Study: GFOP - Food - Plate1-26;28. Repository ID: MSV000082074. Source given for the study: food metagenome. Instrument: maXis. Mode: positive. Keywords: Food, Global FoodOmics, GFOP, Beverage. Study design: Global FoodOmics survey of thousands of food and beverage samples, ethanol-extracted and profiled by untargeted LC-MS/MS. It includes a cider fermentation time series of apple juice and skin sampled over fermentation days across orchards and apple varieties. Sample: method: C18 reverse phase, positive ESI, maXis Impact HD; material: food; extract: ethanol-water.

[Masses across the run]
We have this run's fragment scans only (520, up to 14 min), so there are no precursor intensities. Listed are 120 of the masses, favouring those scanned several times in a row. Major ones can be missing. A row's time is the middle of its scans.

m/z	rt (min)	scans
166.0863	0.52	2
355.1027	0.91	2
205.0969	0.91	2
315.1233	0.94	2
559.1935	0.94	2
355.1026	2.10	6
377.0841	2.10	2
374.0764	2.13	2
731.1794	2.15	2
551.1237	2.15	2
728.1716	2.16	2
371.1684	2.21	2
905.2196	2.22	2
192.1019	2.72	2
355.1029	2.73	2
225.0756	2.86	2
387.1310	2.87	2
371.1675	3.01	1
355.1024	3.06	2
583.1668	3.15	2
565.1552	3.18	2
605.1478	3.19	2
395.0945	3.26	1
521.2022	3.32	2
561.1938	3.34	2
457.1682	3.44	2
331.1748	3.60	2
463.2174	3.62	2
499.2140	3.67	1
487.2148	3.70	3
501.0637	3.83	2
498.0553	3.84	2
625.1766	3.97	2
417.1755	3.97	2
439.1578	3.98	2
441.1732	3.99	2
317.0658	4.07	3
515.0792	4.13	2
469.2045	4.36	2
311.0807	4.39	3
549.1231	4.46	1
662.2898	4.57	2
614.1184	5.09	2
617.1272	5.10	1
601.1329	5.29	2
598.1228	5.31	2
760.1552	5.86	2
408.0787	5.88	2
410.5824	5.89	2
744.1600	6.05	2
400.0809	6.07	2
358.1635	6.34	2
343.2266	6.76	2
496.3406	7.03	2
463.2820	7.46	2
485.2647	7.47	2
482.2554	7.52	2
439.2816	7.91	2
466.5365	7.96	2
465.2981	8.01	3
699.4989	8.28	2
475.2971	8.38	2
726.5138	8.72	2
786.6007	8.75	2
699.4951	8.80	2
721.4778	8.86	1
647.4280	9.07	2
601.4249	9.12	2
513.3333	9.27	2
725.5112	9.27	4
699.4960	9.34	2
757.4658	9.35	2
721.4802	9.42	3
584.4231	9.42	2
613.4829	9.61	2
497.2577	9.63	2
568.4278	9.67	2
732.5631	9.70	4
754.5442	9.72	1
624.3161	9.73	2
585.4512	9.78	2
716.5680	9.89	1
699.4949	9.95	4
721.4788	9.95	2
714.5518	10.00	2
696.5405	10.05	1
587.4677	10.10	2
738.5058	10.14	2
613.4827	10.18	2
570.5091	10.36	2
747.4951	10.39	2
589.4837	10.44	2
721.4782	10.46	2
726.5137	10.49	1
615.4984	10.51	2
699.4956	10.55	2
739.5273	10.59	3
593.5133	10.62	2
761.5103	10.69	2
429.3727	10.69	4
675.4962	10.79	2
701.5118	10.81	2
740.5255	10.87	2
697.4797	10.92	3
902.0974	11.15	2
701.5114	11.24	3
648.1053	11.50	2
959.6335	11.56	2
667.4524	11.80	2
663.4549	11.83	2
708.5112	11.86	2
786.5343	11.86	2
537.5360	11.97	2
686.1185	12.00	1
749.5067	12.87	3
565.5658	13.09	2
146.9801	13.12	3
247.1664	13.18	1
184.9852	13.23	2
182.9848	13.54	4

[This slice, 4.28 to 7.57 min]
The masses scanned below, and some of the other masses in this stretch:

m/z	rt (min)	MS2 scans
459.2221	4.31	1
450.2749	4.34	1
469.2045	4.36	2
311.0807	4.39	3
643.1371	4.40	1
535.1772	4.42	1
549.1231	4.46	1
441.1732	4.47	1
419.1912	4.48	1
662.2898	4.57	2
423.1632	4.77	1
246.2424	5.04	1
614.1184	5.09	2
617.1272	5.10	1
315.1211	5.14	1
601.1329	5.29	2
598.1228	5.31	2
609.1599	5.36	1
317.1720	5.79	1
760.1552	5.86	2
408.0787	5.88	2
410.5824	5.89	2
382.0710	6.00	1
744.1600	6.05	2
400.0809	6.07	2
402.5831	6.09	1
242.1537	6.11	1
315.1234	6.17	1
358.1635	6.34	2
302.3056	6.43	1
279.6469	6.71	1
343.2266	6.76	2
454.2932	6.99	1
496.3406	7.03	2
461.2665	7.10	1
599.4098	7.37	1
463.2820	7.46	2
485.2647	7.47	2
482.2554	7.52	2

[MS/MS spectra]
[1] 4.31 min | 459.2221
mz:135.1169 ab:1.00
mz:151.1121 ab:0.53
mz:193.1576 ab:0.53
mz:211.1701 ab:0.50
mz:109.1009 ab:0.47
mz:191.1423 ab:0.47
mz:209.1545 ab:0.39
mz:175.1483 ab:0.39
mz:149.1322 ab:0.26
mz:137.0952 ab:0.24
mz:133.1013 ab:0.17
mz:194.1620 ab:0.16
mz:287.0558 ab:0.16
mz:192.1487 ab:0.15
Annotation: Peaks explained: 211.1701 C13H23O2+, 151.1121 C10H15O+, 135.1169 C10H15+, 109.1009 C8H13+. Likely formula C22H34O10 ([M+H]+, ion C22H35O10+).
Candidates for C22H34O10 [M+H]+, with the chance of each:
11% CC1=CC(=O)CC(C)(C)C1CCC(C)OC1OC(COC(=O)CC(=O)O)C(O)C(O)C1O
89% none of these

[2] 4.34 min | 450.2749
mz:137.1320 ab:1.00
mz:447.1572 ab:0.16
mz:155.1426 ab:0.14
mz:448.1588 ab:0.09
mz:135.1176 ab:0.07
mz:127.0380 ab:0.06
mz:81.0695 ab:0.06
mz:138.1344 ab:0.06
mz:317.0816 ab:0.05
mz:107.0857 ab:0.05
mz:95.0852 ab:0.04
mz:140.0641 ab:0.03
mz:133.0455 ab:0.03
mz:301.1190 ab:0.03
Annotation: Fragments: 155.1426 C10H19O+, 137.1320 C10H17+. Ion formula probably C27H36N3O3+.
Candidates for C27H35N3O3 [M+H]+, with the chance of each:
13% CC1CC2CC(C1)CC(N1C3CCCC1CC(n1c(=O)c(C(=O)O)nc4ccccc41)C3)C2
6% O=C(O)c1nc2ccccc2n(C2CC3CCCC(C2)N3C2CCC3CCC(CC3)C2)c1=O
5% CC1CC2CCCC(C1)C2N1C2CCCC1CC(n1c(=O)c(C(=O)O)nc3ccccc31)C2
4% CC1CCC2CC1CC(N1C3CCCC1CC(n1c(=O)c(C(=O)O)nc4ccccc41)C3)C2
4% CCOC(=O)C1CCc2c(c(C(=O)NC3C4(C)CCC(C4)C3(C)C)nn2-c2ccccc2)C1
68% none of these

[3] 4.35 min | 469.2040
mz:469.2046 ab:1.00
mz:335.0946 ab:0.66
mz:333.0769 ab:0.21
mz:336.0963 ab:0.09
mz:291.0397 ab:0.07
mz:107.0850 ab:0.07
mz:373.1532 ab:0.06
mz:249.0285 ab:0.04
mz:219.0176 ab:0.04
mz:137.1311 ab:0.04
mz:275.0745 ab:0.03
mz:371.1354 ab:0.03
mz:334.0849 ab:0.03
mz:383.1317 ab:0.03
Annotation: Likely formula C21H34O10 ([M+Na]+, ion C21H34NaO10+). A better scan would help confirm this.

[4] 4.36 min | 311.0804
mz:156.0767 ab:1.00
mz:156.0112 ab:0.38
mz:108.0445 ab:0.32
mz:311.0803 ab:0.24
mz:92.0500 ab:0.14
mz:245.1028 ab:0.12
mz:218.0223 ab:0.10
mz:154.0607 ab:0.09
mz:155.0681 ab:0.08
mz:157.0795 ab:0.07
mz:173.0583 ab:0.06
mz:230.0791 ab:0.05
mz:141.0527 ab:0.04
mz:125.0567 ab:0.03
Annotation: [M+H]+ of C12H14N4O4S, probably Sulfadimethoxine, COc1cc(NS(=O)(=O)c2ccc(N)cc2)nc(OC)n1.
Candidates for C12H14N4O4S [M+H]+, with the chance of each:
79% Sulfadimethoxine, COc1cc(NS(=O)(=O)c2ccc(N)cc2)nc(OC)n1
9% sulphamoprine, COc1cc(OC)nc(NS(=O)(=O)c2ccc(N)cc2)n1
5% Sulfadoxine, COc1ncnc(NS(=O)(=O)c2ccc(N)cc2)c1OC
7% none of these

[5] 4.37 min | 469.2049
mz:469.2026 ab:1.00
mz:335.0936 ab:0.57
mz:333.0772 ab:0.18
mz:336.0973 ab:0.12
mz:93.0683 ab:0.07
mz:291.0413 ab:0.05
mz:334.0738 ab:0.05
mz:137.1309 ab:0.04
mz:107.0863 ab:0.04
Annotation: Ion formula probably C21H34NaO10+. A better scan would help confirm this.

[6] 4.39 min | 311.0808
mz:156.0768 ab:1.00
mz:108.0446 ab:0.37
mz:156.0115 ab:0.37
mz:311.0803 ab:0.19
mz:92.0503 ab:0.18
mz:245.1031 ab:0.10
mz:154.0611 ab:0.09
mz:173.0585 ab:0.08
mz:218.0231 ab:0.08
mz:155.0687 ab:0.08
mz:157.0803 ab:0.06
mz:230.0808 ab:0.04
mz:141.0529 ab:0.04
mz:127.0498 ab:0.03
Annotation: Assigned ions: 156.0768 C6H10N3O2+, 156.0115 C6H6NO2S+, 108.0446 C6H6NO+, 92.0503 C6H6N+. [M+H]+ of C12H14N4O4S, probably Sulfadimethoxine, COc1cc(NS(=O)(=O)c2ccc(N)cc2)nc(OC)n1.
Candidates for C12H14N4O4S [M+H]+, with the chance of each:
79% Sulfadimethoxine, COc1cc(NS(=O)(=O)c2ccc(N)cc2)nc(OC)n1
9% sulphamoprine, COc1cc(OC)nc(NS(=O)(=O)c2ccc(N)cc2)n1
5% Sulfadoxine, COc1ncnc(NS(=O)(=O)c2ccc(N)cc2)c1OC
7% none of these

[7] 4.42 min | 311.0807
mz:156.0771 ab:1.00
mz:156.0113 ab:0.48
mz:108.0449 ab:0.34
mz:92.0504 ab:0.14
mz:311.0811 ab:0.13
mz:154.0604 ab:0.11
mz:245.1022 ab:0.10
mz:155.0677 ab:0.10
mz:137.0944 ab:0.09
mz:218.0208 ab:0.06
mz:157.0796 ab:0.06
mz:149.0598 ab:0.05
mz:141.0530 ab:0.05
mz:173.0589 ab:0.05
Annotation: Fragment formulas: 156.0771 C6H10N3O2+, 156.0113 C6H6NO2S+, 154.0604 C6H8N3O2+, 149.0598 C9H9O2+, 108.0449 C6H6NO+, 92.0504 C6H6N+. [M+H]+ of C12H14N4O4S, probably Sulfadimethoxine, COc1cc(NS(=O)(=O)c2ccc(N)cc2)nc(OC)n1. Likely class: Benzene and substituted derivatives.
Candidates for C12H14N4O4S [M+H]+, with the chance of each:
78% Sulfadimethoxine, COc1cc(NS(=O)(=O)c2ccc(N)cc2)nc(OC)n1
9% sulphamoprine, COc1cc(OC)nc(NS(=O)(=O)c2ccc(N)cc2)n1
5% Sulfadoxine, COc1ncnc(NS(=O)(=O)c2ccc(N)cc2)c1OC
8% none of these

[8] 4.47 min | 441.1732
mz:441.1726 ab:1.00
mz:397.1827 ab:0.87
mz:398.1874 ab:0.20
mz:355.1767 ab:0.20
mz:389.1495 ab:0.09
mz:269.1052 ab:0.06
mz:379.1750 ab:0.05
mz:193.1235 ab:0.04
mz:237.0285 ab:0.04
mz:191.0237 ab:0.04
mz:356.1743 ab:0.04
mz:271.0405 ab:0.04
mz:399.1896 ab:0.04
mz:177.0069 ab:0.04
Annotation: Losses from the precursor: CO2 to 397.1827. Likely formula C19H30O10 ([M+Na]+, ion C19H30NaO10+). A better scan would help confirm this.
Candidates for C19H30O10 [M+Na]+, with the chance of each:
15% CC(C)C1=CC(OC2OC(COC(=O)CC(=O)O)C(O)C(O)C2O)C(C)(O)CC1
4% C=CC(C)(O)CCC=C(C)COC1OC(COC(=O)CC(=O)O)C(O)C(O)C1O (in silico)
81% none of these

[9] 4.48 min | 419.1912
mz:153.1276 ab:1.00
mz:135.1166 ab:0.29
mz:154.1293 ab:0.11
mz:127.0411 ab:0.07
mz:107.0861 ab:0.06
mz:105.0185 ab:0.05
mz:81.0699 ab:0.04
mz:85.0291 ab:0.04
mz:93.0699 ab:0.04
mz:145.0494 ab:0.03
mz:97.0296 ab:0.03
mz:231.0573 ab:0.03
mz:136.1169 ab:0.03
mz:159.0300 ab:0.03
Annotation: Comes out with scan 8, and together they fit one molecule, C19H30O10, as [M+Na]+ there and [M+H]+ here. The ion is then C19H31O10+.

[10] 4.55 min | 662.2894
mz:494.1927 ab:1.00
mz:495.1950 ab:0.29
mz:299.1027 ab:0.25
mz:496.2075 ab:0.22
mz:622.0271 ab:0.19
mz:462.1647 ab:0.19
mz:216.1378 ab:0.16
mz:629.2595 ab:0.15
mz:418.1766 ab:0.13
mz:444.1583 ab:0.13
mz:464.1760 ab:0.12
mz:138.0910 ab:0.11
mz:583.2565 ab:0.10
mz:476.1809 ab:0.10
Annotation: Low-mass fragments fit 138.0910 C8H12NO+. Tentative formulas, best first: C36H44N3O7S+, score 0.12. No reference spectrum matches.

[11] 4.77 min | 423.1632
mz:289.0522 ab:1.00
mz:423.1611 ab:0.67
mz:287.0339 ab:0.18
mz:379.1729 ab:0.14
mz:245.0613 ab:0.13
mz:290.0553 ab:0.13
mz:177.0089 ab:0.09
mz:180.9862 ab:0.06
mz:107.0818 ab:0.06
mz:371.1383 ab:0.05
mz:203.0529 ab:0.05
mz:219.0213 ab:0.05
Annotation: Assigned ions: 379.1729 C18H28NaO7+, 289.0522 C9H14NaO9+. Likely formula C19H28O9 ([M+Na]+, ion C19H28NaO9+). Likely class: Prenol lipids.

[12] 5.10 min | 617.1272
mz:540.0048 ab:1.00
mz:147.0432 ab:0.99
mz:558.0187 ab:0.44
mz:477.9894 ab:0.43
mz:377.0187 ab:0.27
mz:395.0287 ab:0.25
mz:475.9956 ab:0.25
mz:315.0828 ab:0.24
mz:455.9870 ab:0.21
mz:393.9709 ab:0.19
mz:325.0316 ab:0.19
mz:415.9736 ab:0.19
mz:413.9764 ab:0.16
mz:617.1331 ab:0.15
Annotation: Composition C30H26NaO13+; not identified further. This ion alone may not settle the call. Some main peaks are unassigned, so the spectrum may be mixed.

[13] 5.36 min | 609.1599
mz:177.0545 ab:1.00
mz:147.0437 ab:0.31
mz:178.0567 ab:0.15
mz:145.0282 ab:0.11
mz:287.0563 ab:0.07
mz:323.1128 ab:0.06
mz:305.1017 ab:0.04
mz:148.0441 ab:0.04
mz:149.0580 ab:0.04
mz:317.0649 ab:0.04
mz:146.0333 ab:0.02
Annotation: Fragment formulas: 177.0545 C10H9O3+, 147.0437 C9H7O2+. Ion formula probably C31H29O13+.

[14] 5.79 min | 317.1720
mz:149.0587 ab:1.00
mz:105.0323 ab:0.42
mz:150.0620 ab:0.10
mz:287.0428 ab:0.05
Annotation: Ion formula probably C17H26NaO4+. A better scan would help confirm this.

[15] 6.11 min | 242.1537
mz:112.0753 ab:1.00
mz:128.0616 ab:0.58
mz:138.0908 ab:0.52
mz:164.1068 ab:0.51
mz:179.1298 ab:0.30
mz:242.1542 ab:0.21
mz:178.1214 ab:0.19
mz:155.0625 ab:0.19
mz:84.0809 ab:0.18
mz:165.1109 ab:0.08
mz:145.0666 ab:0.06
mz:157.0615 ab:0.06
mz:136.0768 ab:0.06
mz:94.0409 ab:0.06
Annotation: Assigned ions: 138.0908 C8H12NO+, 112.0753 C6H10NO+. Composition C16H20NO+; not identified further.

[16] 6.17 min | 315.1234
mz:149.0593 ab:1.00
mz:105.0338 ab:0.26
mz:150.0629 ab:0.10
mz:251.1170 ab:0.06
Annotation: Assigned ions: 149.0593 C9H9O2+, 105.0338 C7H5O+. [M+H]+ of C18H18O5, probably Diethylene glycol dibenzoate, O=C(OCCOCCOC(=O)c1ccccc1)c1ccccc1.
Candidates for C18H18O5 [M+H]+, with the chance of each:
84% Diethylene glycol dibenzoate, O=C(OCCOCCOC(=O)c1ccccc1)c1ccccc1
16% none of these

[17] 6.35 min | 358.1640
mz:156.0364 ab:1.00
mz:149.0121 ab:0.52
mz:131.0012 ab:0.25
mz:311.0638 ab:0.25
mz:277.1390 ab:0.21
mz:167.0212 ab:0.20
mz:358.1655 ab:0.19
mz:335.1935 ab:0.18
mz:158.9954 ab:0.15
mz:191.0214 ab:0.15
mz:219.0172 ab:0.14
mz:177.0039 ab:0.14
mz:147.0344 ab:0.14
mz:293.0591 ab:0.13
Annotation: No confident formula. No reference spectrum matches.

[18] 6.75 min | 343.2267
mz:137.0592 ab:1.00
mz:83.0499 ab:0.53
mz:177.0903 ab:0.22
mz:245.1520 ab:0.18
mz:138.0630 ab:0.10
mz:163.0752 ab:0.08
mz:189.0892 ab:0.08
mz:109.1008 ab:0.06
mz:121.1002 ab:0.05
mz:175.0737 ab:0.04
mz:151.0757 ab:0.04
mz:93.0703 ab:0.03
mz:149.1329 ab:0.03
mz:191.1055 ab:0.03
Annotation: Assigned product ions: 137.0592 C8H9O2+, 83.0499 C5H7O+. Likely formula C22H30O3 ([M+H]+, ion C22H31O3+).
Candidates for C22H30O3 [M+H]+, with the chance of each:
10% Grifolinone A, CC(C)=CC(=O)CC(C)=CCCC(C)=CCc1c(O)cc(C)cc1O
5% CC(C)=CC(=O)CC(C)=CCCC1(C)CCc2cc(O)c(C)cc2O1 (in silico)
85% none of these

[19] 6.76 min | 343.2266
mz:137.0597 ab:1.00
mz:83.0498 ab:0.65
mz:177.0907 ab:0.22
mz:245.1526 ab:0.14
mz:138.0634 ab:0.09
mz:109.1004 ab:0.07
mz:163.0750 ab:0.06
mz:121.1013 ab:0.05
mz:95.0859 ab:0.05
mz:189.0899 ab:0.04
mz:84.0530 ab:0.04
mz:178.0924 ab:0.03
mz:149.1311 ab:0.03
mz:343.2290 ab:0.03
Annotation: Fragment formulas: 137.0597 C8H9O2+, 83.0498 C5H7O+. Likely formula C22H30O3 ([M+H]+, ion C22H31O3+). Likely class: Prenol lipids.
Candidates for C22H30O3 [M+H]+, with the chance of each:
10% Grifolinone A, CC(C)=CC(=O)CC(C)=CCCC(C)=CCc1c(O)cc(C)cc1O
5% CC(C)=CC(=O)CC(C)=CCCC1(C)CCc2cc(O)c(C)cc2O1 (in silico)
85% none of these

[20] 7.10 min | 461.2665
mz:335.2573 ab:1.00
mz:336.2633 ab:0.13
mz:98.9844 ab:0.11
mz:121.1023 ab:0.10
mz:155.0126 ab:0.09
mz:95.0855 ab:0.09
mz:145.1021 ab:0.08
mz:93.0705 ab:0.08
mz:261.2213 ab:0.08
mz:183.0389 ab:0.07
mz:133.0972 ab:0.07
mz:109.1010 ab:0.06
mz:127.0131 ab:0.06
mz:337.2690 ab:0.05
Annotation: Peaks explained: 335.2573 C21H35O3+, 261.2213 C18H29O+, 145.1021 C11H13+, 98.9844 H4O4P+, 95.0855 C7H11+, 93.0705 C7H9+. Likely formula C23H41O7P ([M+H]+, ion C23H42O7P+).
Candidates for C23H41O7P [M+H]+, with the chance of each:
44% CCC=CCC=CCC=CCCCCCCCC(=O)OCC(O)COP(=O)(O)OCC
4% CCC=CCC=CCC=CCCCCCCCC(=O)OC(CO)COP(=O)(O)OCC (in silico)
52% none of these

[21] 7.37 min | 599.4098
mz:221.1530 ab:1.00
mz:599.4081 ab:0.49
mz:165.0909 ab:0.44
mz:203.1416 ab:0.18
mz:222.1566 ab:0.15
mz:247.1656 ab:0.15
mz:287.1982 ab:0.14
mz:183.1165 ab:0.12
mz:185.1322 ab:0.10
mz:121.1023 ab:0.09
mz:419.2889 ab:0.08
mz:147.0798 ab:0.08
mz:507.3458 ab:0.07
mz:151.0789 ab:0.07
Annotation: Ion formula probably C40H55O4+. This spectrum alone may not be enough to confirm it.

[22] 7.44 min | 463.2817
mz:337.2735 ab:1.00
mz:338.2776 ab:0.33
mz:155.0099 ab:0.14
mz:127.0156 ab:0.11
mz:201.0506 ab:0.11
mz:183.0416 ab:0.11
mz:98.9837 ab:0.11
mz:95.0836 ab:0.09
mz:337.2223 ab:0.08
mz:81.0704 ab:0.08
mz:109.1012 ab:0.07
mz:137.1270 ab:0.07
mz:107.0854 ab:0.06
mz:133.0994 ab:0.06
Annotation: Assigned product ions: 337.2735 C21H37O3+, 155.0099 C3H8O5P+. Tentatively CCCCCC=CCC=CCCCCCCCC(=O)OCC(O)COP(=O)(O)OCC or a related isomer (C23H43O7P, [M+H]+).
Candidates for C23H43O7P [M+H]+, with the chance of each:
41% CCCCCC=CCC=CCCCCCCCC(=O)OCC(O)COP(=O)(O)OCC
5% CCCCCC=CCC=CCCCCCCCC(=O)OC(CO)COP(=O)(O)OCC (in silico)
54% none of these

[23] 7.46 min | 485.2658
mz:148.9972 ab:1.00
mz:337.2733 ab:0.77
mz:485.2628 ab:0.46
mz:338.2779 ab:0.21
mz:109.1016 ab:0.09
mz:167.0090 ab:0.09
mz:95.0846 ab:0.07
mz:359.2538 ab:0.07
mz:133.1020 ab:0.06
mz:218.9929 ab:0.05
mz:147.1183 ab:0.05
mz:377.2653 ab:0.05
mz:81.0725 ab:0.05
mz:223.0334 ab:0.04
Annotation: Appears at about the same time as scan 22, and the two masses fit one molecule, C23H43O7P, as [M+H]+ there and [M+Na]+ here. Peaks explained: 337.2733 C21H37O3+, 148.9972 C2H7NaO4P+, 109.1016 C8H13+, 95.0846 C7H11+. Tentatively CCCCCC=CCC=CCCCCCCCC(=O)OCC(O)COP(=O)(O)OCC or a related isomer (C23H43O7P, [M+Na]+).
Candidates for C23H43O7P [M+Na]+, with the chance of each:
35% CCCCCC=CCC=CCCCCCCCC(=O)OCC(O)COP(=O)(O)OCC
7% CCCCCC=CCC=CCCCCCCCC(=O)OCC(O)COP(=O)(OC)OC (in silico)
58% none of these

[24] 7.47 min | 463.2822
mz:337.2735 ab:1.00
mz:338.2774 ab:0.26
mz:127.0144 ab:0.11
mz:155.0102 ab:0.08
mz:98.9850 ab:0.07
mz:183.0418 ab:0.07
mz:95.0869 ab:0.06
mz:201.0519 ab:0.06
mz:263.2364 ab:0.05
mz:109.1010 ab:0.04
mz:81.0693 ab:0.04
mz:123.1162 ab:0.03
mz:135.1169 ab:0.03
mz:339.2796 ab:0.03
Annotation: Peaks explained: 337.2735 C21H37O3+, 155.0102 C3H8O5P+. Tentatively CCCCCC=CCC=CCCCCCCCC(=O)OCC(O)COP(=O)(O)OCC or a related isomer (C23H43O7P, [M+H]+).
Candidates for C23H43O7P [M+H]+, with the chance of each:
41% CCCCCC=CCC=CCCCCCCCC(=O)OCC(O)COP(=O)(O)OCC
5% CCCCCC=CCC=CCCCCCCCC(=O)OC(CO)COP(=O)(O)OCC (in silico)
54% none of these

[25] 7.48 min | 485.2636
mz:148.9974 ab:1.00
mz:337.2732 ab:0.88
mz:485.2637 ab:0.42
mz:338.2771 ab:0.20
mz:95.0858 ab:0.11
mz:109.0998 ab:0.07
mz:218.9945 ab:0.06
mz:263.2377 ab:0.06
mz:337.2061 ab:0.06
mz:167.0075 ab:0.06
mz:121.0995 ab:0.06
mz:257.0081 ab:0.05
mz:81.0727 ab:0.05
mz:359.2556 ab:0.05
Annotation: Appears at about the same time as scan 22, and the two masses fit one molecule, C23H43O7P, as [M+H]+ there and [M+Na]+ here. Fragment formulas: 359.2556 C21H36NaO3+, 337.2732 C21H37O3+, 263.2377 C18H31O+, 167.0075 C2H9NaO5P+, 148.9974 C2H7NaO4P+, 95.0858 C7H11+. Tentatively CCCCCC=CCC=CCCCCCCCC(=O)OCC(O)COP(=O)(O)OCC or a related isomer (C23H43O7P, [M+Na]+).
Candidates for C23H43O7P [M+Na]+, with the chance of each:
35% CCCCCC=CCC=CCCCCCCCC(=O)OCC(O)COP(=O)(O)OCC
7% CCCCCC=CCC=CCCCCCCCC(=O)OCC(O)COP(=O)(OC)OC (in silico)
58% none of these

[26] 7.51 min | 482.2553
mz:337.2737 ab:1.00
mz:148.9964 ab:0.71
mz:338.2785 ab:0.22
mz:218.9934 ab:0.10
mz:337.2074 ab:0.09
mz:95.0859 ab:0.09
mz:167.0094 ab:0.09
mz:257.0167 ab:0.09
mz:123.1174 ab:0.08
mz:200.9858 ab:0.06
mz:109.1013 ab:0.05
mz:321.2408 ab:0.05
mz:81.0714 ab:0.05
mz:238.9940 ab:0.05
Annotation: Low-mass fragments fit 109.1013 C8H13+, 95.0859 C7H11+. No confident formula. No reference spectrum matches.

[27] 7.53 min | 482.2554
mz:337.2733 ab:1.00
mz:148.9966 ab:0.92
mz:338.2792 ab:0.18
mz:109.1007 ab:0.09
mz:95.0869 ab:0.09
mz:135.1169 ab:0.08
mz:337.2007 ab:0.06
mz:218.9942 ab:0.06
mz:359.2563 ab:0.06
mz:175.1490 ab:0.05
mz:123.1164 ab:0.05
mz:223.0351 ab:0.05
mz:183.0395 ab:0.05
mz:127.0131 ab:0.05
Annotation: Low-mass fragments fit 135.1169 C10H15+, 123.1164 C9H15+, 109.1007 C8H13+. No confident formula. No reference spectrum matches.

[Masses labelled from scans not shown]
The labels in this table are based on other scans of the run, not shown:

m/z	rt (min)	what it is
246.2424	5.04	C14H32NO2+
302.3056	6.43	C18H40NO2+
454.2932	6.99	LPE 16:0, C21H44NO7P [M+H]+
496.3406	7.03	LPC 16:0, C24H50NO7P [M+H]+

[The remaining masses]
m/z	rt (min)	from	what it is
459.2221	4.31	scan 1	probably C22H34O10 [M+H]+
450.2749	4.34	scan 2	tentatively C27H36N3O3+
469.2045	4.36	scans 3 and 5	probably C21H34O10 [M+Na]+
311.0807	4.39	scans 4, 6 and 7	likely Sulfadimethoxine, C12H14N4O4S [M+H]+, often an added standard
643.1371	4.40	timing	probably [2M+Na]+ of the molecule that gives 311.0807 (likely Sulfadimethoxine), often an added standard
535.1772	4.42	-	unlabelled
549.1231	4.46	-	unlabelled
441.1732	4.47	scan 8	probably C19H30O10 [M+Na]+
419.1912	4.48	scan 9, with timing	probably [M+H]+ of the molecule that gives 441.1732 (C19H30O10)
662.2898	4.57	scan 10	unlabelled
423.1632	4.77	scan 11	probably C19H28O9 [M+Na]+
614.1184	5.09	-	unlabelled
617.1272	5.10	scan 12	probably C30H26NaO13+ (the spectrum may be mixed)
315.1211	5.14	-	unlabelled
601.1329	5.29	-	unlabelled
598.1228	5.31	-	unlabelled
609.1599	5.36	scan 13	tentatively C31H29O13+
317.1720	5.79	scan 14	tentatively C17H26NaO4+
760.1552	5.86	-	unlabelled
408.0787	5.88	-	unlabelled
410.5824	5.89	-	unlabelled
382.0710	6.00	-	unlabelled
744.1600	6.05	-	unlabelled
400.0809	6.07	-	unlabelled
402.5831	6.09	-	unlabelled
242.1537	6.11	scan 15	C16H20NO+
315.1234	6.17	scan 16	likely Diethylene glycol dibenzoate, C18H18O5 [M+H]+, usually a lab contaminant
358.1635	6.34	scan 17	unlabelled
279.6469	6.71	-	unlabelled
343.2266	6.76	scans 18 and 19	probably C22H30O3 [M+H]+
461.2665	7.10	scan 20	probably C23H41O7P [M+H]+
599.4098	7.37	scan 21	tentatively C40H55O4+
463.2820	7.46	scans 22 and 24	tentatively CCCCCC=CCC=CCCCCCCCC(=O)OCC(O)COP(=O)(O)OCC or an isomer, C23H43O7P [M+H]+
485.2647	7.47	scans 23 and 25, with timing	probably [M+Na]+ of the molecule that gives 463.2820 (tentatively CCCCCC=CCC=CCCCCCCCC(=O)OCC(O)COP(=O)(O)OCC or an isomer)
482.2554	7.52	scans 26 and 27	unlabelled

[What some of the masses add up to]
- At 4.39 min, 2 masses probably come from one molecule, likely Sulfadimethoxine (C12H14N4O4S), often an added standard: 311.0807 [M+H]+ and 643.1371 [2M+Na]+.
- At 4.47 min, 2 masses probably come from one molecule, C19H30O10: 441.1732 [M+Na]+ and 419.1912 [M+H]+.
- At 7.46 min, 2 masses probably come from one molecule, tentatively CCCCCC=CCC=CCCCCCCCC(=O)OCC(O)COP(=O)(O)OCC or an isomer (C23H43O7P): 463.2820 [M+H]+ and 485.2647 [M+Na]+.